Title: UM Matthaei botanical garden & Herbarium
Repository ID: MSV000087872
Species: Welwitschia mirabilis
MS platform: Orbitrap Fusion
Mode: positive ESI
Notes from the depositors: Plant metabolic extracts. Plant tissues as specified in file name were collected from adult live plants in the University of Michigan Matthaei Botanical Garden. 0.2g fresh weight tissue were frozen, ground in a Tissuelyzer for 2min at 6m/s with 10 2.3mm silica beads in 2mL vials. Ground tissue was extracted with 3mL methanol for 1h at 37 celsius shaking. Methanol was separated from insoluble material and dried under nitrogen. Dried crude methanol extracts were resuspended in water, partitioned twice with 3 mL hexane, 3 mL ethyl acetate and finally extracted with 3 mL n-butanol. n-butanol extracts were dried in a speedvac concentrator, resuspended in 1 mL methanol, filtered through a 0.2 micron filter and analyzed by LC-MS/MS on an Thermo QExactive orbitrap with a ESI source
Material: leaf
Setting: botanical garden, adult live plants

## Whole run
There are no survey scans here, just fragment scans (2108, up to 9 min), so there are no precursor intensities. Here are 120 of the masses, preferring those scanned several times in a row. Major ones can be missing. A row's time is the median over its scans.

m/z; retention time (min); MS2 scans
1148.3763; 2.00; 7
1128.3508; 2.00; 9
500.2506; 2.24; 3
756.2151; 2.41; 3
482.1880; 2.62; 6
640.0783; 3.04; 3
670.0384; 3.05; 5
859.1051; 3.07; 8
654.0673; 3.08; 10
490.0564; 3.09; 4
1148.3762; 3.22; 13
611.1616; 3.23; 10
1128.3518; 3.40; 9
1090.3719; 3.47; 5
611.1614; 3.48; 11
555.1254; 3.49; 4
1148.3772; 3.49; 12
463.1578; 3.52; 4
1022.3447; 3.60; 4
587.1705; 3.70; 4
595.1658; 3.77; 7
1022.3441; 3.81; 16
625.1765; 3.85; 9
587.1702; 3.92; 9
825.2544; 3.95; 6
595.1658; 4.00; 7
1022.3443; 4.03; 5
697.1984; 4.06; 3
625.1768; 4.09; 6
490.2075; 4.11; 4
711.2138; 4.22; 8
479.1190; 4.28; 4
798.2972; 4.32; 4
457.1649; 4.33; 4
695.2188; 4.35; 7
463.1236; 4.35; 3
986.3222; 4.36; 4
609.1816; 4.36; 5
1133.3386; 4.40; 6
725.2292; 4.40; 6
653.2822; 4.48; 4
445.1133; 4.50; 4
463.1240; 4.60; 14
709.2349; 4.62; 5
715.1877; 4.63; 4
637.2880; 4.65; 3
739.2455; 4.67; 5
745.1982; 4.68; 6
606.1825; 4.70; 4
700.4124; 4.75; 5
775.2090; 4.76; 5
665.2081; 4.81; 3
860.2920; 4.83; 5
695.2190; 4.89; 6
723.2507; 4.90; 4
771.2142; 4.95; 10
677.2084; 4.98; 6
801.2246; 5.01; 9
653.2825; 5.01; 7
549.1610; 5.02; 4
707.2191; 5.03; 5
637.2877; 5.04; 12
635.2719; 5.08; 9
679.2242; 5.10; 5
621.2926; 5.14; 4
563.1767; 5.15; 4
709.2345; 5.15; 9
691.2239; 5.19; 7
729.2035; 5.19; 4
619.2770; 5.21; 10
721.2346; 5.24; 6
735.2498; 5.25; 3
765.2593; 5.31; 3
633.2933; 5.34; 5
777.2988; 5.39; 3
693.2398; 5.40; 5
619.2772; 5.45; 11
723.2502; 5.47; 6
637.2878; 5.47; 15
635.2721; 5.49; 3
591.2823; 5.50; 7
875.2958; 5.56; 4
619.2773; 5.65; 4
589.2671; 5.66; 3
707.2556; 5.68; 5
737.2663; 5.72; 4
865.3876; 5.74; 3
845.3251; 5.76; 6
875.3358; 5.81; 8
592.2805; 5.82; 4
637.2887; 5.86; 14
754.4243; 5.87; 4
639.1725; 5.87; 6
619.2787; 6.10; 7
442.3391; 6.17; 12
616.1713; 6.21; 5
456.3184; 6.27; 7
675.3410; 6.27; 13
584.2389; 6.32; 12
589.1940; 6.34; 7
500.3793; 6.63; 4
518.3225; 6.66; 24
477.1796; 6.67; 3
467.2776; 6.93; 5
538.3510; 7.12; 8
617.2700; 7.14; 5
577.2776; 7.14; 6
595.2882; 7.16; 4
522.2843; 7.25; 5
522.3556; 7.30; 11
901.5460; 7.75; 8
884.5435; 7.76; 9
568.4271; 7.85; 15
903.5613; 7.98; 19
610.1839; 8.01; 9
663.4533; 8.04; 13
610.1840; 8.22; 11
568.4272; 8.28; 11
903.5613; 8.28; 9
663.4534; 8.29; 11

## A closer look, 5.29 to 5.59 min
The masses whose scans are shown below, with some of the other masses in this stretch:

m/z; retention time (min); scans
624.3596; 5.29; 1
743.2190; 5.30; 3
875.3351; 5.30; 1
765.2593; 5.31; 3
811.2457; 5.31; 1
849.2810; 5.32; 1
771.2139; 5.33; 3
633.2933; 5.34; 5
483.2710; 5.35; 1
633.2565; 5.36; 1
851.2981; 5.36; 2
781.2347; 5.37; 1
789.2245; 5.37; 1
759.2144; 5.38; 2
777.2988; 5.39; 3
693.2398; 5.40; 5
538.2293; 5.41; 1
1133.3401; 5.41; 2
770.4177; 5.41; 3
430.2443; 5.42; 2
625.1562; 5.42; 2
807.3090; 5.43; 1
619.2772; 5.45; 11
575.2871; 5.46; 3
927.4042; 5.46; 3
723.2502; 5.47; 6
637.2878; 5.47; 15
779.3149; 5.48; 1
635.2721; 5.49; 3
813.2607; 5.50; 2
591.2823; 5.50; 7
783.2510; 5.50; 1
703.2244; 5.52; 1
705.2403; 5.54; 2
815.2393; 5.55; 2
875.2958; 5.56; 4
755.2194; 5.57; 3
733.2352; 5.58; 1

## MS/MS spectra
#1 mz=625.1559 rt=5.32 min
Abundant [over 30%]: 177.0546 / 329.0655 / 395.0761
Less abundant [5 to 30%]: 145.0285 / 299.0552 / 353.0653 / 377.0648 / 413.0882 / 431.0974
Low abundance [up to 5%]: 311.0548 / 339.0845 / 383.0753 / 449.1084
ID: Ion formula C31H29O14+; adduct and structure open. Class: Flavonoids.
Fragment ions:
- 145.0285 C9H5O2+
- 177.0546 C10H9O3+
- 299.0552 C16H11O6+
- 329.0655 C17H13O7+
- 353.0653 C19H13O7+
- 377.0648 C21H13O7+
- 395.0761 C21H15O8+
- 413.0882 C21H17O9+
- 431.0974 C21H19O10+

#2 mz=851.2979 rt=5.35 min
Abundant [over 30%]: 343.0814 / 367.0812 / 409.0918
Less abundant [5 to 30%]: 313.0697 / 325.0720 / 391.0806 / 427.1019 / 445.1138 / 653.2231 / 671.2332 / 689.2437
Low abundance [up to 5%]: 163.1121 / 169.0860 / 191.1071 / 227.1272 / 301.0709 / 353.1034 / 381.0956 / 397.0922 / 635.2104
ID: Mass differences fit C6H10O5 to 689.2437, C6H12O6 to 671.2332. No confident formula. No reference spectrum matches.

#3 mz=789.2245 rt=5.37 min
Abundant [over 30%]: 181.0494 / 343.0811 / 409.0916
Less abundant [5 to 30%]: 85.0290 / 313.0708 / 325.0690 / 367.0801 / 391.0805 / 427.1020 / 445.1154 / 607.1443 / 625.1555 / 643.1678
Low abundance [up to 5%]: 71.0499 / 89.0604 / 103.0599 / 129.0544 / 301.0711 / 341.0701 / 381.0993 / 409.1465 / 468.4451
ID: Ion formula probably C37H41O19+.
Fragment ions:
- 71.0499 C4H7O+
- 85.0290 C4H5O2+
- 181.0494 C9H9O4+
- 313.0708 C17H13O6+
- 343.0811 C18H15O7+
- 367.0801 C20H15O7+
- 391.0805 C22H15O7+
- 409.0916 C22H17O8+
- 427.1020 C22H19O9+
- 445.1154 C22H21O10+
- 607.1443 C31H27O13+
- 625.1555 C31H29O14+
- 643.1678 C31H31O15+

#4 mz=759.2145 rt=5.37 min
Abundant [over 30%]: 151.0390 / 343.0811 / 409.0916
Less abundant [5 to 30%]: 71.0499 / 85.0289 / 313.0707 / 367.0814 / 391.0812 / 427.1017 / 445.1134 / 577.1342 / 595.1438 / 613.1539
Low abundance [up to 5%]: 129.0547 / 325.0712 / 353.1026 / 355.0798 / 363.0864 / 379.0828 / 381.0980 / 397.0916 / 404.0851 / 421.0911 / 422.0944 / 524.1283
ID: Ion formula probably C36H39O18+.
Fragment ions:
- 71.0499 C4H7O+
- 85.0289 C4H5O2+
- 151.0390 C8H7O3+
- 313.0707 C17H13O6+
- 325.0712 C18H13O6+
- 343.0811 C18H15O7+
- 367.0814 C20H15O7+
- 391.0812 C22H15O7+
- 409.0916 C22H17O8+
- 427.1017 C22H19O9+
- 445.1134 C22H21O10+
- 577.1342 C30H25O12+
- 595.1438 C30H27O13+
- 613.1539 C30H29O14+

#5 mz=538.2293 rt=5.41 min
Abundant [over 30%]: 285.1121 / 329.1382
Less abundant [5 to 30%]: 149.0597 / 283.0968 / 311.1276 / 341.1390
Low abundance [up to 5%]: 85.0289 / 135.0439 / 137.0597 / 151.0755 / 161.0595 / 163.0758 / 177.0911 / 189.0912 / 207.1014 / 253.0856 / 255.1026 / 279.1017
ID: Tentatively COc1cc(CCCO)cc2c1OC(c1ccc3c(c1)OCO3)C2COC1OC(CO)C(O)C(O)C1O or a related isomer (C26H32O11, [M+NH4]+). Class: 2-arylbenzofuran flavonoids.
Fragment ions:
- 135.0439 C8H7O2+
- 149.0597 C9H9O2+
- 207.1014 C12H15O3+
- 253.0856 C16H13O3+
- 283.0968 C17H15O4+
- 285.1121 C17H17O4+
- 311.1276 C19H19O4+
- 329.1382 C19H21O5+
- 341.1390 C20H21O5+
Structure candidates for C26H32O11 [M+NH4]+, most likely first:
- COc1cc(CCCO)cc2c1OC(c1ccc3c(c1)OCO3)C2COC1OC(CO)C(O)C(O)C1O (32%)
- not listed (68%)

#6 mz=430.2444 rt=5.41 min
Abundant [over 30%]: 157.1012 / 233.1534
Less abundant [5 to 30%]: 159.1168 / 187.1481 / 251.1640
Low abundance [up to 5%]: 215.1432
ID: Ion C21H36NO8+, likely [M+NH4]+ of C21H32O8; structure open. Class: Prenol lipids.
Fragment ions:
- 157.1012 C12H13+
- 159.1168 C12H15+
- 187.1481 C14H19+
- 233.1534 C15H21O2+
- 251.1640 C15H23O3+

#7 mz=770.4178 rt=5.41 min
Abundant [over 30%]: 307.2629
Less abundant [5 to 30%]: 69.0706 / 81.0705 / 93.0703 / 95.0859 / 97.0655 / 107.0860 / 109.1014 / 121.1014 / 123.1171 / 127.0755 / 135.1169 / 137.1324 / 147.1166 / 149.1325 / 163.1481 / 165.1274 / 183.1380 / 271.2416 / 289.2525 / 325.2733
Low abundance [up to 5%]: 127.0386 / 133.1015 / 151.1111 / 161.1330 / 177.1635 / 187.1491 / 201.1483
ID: Low-mass fragments fit 163.1481 C12H19+, 149.1325 C11H17+, 147.1166 C11H15+, 137.1324 C10H17+, 135.1169 C10H15+, 127.0755 C7H11O2+, 123.1171 C9H15+, 121.1014 C9H13+, 109.1014 C8H13+, 107.0860 C8H11+, 97.0655 C6H9O+, 95.0859 C7H11+, 93.0703 C7H9+, 81.0705 C6H9+, 69.0706 C5H9+. No confident formula. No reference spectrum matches.

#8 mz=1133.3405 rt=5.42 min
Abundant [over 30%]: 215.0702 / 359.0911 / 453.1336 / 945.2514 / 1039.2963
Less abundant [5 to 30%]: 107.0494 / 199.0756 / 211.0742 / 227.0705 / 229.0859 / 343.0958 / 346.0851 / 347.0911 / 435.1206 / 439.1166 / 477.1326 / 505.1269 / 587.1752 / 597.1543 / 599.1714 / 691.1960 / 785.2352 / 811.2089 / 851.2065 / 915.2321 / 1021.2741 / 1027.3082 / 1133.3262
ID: Ion C70H53O15+, likely [M+H]+ of C70H52O15; structure open. Class: 2-arylbenzofuran flavonoids.
Fragment ions:
- 107.0494 C7H7O+
- 199.0756 C13H11O2+
- 215.0702 C13H11O3+
- 227.0705 C14H11O3+
- 229.0859 C14H13O3+
- 343.0958 C22H15O4+
- 347.0911 C21H15O5+
- 359.0911 C22H15O5+
- 439.1166 C27H19O6+
- 453.1336 C28H21O6+
- 477.1326 C30H21O6+
- 505.1269 C31H21O7+
- 691.1960 C43H31O9+
- 811.2089 C57H31O6+
- 851.2065 C59H31O7+
- 915.2321 C53H39O15+
- 945.2514 C58H41O13+
- 1027.3082 C67H47O11+
- 1039.2963 C64H47O14+ (loss of C6H6O)
- 1133.3262 C70H53O15+ precursor

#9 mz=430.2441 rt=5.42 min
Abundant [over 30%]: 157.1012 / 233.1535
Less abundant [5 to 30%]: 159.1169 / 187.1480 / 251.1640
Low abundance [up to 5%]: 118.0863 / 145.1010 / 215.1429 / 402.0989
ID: Ion C21H36NO8+, likely [M+NH4]+ of C21H32O8; structure open. Class: Prenol lipids.
Fragment ions:
- 157.1012 C12H13+
- 159.1169 C12H15+
- 187.1480 C14H19+
- 233.1535 C15H21O2+
- 251.1640 C15H23O3+

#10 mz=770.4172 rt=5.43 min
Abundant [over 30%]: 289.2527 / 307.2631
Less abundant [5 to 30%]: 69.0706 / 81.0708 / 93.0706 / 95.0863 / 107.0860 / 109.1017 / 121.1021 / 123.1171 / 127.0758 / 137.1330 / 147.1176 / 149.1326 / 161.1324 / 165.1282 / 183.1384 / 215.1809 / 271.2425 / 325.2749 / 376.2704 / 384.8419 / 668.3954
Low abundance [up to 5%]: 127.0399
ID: Low-mass fragments fit 165.1282 C11H17O+, 161.1324 C12H17+, 149.1326 C11H17+, 147.1176 C11H15+, 137.1330 C10H17+, 127.0758 C7H11O2+, 123.1171 C9H15+, 121.1021 C9H13+, 109.1017 C8H13+, 107.0860 C8H11+, 95.0863 C7H11+, 93.0706 C7H9+, 81.0708 C6H9+, 69.0706 C5H9+. No confident formula. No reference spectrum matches.

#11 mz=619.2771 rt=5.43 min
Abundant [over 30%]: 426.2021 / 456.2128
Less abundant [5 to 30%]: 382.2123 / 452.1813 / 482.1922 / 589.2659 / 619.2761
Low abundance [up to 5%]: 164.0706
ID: Ion formula probably C33H39N4O8+. A better scan would help confirm this.
Fragment ions:
- 382.2123 C22H28N3O3+
- 426.2021 C23H28N3O5+
- 452.1813 C24H26N3O6+
- 456.2128 C24H30N3O6+
- 482.1922 C25H28N3O7+
- 589.2659 C32H37N4O7+ (loss of CH2O)
- 619.2761 C33H39N4O8+ precursor

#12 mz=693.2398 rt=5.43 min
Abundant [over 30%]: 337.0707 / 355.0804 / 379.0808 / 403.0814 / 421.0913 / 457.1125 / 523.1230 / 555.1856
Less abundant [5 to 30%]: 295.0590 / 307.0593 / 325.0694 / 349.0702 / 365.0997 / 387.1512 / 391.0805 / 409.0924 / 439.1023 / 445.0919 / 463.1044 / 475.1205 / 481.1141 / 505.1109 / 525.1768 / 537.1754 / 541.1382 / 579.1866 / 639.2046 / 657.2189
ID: Mass differences fit 2 H2O to 657.2189. No confident formula. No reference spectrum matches.

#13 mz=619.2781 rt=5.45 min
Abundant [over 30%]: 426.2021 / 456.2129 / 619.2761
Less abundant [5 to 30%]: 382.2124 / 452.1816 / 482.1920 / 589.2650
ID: Ion formula probably C33H39N4O8+. A better scan would help confirm this.
Fragment ions:
- 382.2124 C22H28N3O3+
- 426.2021 C23H28N3O5+
- 452.1816 C24H26N3O6+
- 456.2129 C24H30N3O6+
- 482.1920 C25H28N3O7+
- 589.2650 C32H37N4O7+ (loss of CH2O)
- 619.2761 C33H39N4O8+ precursor

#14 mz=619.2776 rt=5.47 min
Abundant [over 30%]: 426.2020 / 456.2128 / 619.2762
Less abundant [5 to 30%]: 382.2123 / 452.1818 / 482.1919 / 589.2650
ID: Ion formula probably C33H39N4O8+. A better scan would help confirm this.
Fragment ions:
- 382.2123 C22H28N3O3+
- 426.2020 C23H28N3O5+
- 452.1818 C24H26N3O6+
- 456.2128 C24H30N3O6+
- 482.1919 C25H28N3O7+
- 589.2650 C32H37N4O7+ (loss of CH2O)
- 619.2762 C33H39N4O8+ precursor

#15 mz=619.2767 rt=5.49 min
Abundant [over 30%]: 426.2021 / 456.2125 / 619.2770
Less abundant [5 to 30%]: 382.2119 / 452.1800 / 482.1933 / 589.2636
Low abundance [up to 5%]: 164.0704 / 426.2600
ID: Ion formula probably C33H39N4O8+. A better scan would help confirm this.
Fragment ions:
- 382.2119 C22H28N3O3+
- 426.2021 C23H28N3O5+
- 452.1800 C24H26N3O6+
- 456.2125 C24H30N3O6+
- 482.1933 C25H28N3O7+
- 589.2636 C32H37N4O7+ (loss of CH2O)
- 619.2770 C33H39N4O8+ precursor

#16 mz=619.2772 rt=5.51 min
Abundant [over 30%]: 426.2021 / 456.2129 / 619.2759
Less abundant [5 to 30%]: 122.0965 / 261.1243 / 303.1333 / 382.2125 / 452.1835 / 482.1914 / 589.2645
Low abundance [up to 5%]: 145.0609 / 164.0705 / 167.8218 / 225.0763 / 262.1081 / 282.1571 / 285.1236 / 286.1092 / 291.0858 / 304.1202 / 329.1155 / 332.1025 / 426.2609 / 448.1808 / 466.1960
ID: Ion C33H39N4O8+, likely [M+H]+ of C33H38N4O8; structure open. A better scan would help confirm this.
Fragment ions:
- 122.0965 C8H12N+
- 145.0609 C5H9N2O3+
- 164.0705 C9H10NO2+
- 261.1243 C14H17N2O3+
- 303.1333 C16H19N2O4+
- 382.2125 C22H28N3O3+
- 426.2021 C23H28N3O5+
- 456.2129 C24H30N3O6+
- 466.1960 C25H28N3O6+
- 482.1914 C25H28N3O7+
- 589.2645 C32H37N4O7+ (loss of CH2O)
- 619.2759 C33H39N4O8+ precursor

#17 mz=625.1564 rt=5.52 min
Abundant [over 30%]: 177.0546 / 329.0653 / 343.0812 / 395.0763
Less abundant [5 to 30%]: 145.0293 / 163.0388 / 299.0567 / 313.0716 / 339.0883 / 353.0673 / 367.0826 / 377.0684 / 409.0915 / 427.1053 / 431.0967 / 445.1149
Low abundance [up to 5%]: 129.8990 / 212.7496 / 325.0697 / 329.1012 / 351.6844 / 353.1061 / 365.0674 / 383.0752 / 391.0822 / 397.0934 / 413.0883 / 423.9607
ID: Ion C31H29O14+, likely [M+H]+ of C31H28O14; structure open. Class: Flavonoids.
Fragment ions:
- 145.0293 C9H5O2+
- 163.0388 C9H7O3+
- 177.0546 C10H9O3+
- 299.0567 C16H11O6+
- 313.0716 C17H13O6+
- 329.0653 C17H13O7+
- 339.0883 C19H15O6+
- 343.0812 C18H15O7+
- 353.0673 C19H13O7+
- 367.0826 C20H15O7+
- 395.0763 C21H15O8+
- 409.0915 C22H17O8+
- 413.0883 C21H17O9+
- 431.0967 C21H19O10+
- 445.1149 C22H21O10+
Structure candidates for C31H28O14 [M+H]+, most likely first:
- COc1ccc(C=CC(=O)OC2C(c3c(O)cc4oc(-c5ccc(O)c(O)c5)cc(=O)c4c3O)OC(CO)C(O)C2O)cc1O (in silico) (13%)
- 2''-O-Feruloylorientin, COc1cc(C=CC(=O)OC2C(c3c(O)cc(O)c4c(=O)cc(-c5ccc(O)c(O)c5)oc34)OC(CO)C(O)C2O)ccc1O (5%)
- 4''-Methyl-6''-(3,4-dihydroxy-E-cinnamoyl)isoorientin, COC1C(COC(=O)C=Cc2ccc(O)c(O)c2)OC(c2c(O)cc3oc(-c4ccc(O)c(O)c4)cc(=O)c3c2O)C(O)C1O (4%)
- COc1cc(C=CC(=O)OCC2OC(c3c(O)cc4oc(-c5ccc(O)c(O)c5)cc(=O)c4c3O)C(O)C(O)C2O)ccc1O (4%)
- COc1ccc(C=CC(=O)Oc2cc3oc(-c4ccc(O)c(O)c4)cc(=O)c3c(O)c2C2OC(CO)C(O)C(O)C2O)cc1O (in silico) (4%)
- not listed (70%)

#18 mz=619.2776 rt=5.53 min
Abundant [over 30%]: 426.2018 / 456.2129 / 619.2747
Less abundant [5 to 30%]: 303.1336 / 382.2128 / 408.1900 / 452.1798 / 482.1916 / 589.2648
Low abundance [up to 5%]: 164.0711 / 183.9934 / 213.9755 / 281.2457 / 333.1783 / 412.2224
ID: Ion formula probably C33H39N4O8+. A better scan would help confirm this.
Fragment ions:
- 164.0711 C9H10NO2+
- 303.1336 C16H19N2O4+
- 382.2128 C22H28N3O3+
- 426.2018 C23H28N3O5+
- 452.1798 C24H26N3O6+
- 456.2129 C24H30N3O6+
- 482.1916 C25H28N3O7+
- 589.2648 C32H37N4O7+ (loss of CH2O)
- 619.2747 C33H39N4O8+ precursor

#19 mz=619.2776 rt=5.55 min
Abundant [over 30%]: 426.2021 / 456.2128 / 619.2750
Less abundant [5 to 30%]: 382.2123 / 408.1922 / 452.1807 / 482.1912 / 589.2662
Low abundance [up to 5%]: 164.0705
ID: Ion formula probably C33H39N4O8+. A better scan would help confirm this.
Fragment ions:
- 382.2123 C22H28N3O3+
- 408.1922 C23H26N3O4+
- 426.2021 C23H28N3O5+
- 452.1807 C24H26N3O6+
- 456.2128 C24H30N3O6+
- 482.1912 C25H28N3O7+
- 589.2662 C32H37N4O7+ (loss of CH2O)
- 619.2750 C33H39N4O8+ precursor

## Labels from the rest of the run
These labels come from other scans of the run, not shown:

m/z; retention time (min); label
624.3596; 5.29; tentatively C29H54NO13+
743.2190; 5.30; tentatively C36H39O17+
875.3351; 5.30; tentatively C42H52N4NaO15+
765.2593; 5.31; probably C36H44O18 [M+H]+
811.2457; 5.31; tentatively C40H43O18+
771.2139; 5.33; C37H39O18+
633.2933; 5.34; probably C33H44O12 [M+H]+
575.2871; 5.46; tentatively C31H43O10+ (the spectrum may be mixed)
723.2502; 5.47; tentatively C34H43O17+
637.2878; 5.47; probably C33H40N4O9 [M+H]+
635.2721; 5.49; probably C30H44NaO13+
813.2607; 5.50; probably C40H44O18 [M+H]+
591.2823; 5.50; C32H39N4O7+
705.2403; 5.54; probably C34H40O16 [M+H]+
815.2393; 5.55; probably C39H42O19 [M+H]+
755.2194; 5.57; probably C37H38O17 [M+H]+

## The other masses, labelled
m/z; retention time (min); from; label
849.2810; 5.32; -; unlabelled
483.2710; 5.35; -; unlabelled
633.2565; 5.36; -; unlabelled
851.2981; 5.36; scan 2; unlabelled
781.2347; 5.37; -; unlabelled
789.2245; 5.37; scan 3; tentatively C37H41O19+
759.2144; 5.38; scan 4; tentatively C36H39O18+
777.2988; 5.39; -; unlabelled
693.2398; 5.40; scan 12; unlabelled
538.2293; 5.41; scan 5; tentatively COc1cc(CCCO)cc2c1OC(c1ccc3c(c1)OCO3)C2COC1OC(CO)C(O)C(O)C1O or an isomer, C26H32O11 [M+NH4]+
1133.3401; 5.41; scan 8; probably C70H52O15 [M+H]+
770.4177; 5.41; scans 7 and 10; unlabelled
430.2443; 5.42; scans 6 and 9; probably C21H32O8 [M+NH4]+
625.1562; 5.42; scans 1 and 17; probably C31H28O14 [M+H]+
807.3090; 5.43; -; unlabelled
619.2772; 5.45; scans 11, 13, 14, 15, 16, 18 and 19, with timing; probably [M+H-H2O]+ of the molecule that gives 637.2878 (C33H40N4O9)
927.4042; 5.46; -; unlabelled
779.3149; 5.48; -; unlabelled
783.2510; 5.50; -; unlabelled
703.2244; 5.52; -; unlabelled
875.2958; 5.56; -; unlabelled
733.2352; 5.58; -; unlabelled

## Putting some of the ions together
- At 5.47 min, 2 masses probably come from one molecule, C33H40N4O9: 637.2878 [M+H]+ and 619.2772 [M+H-H2O]+.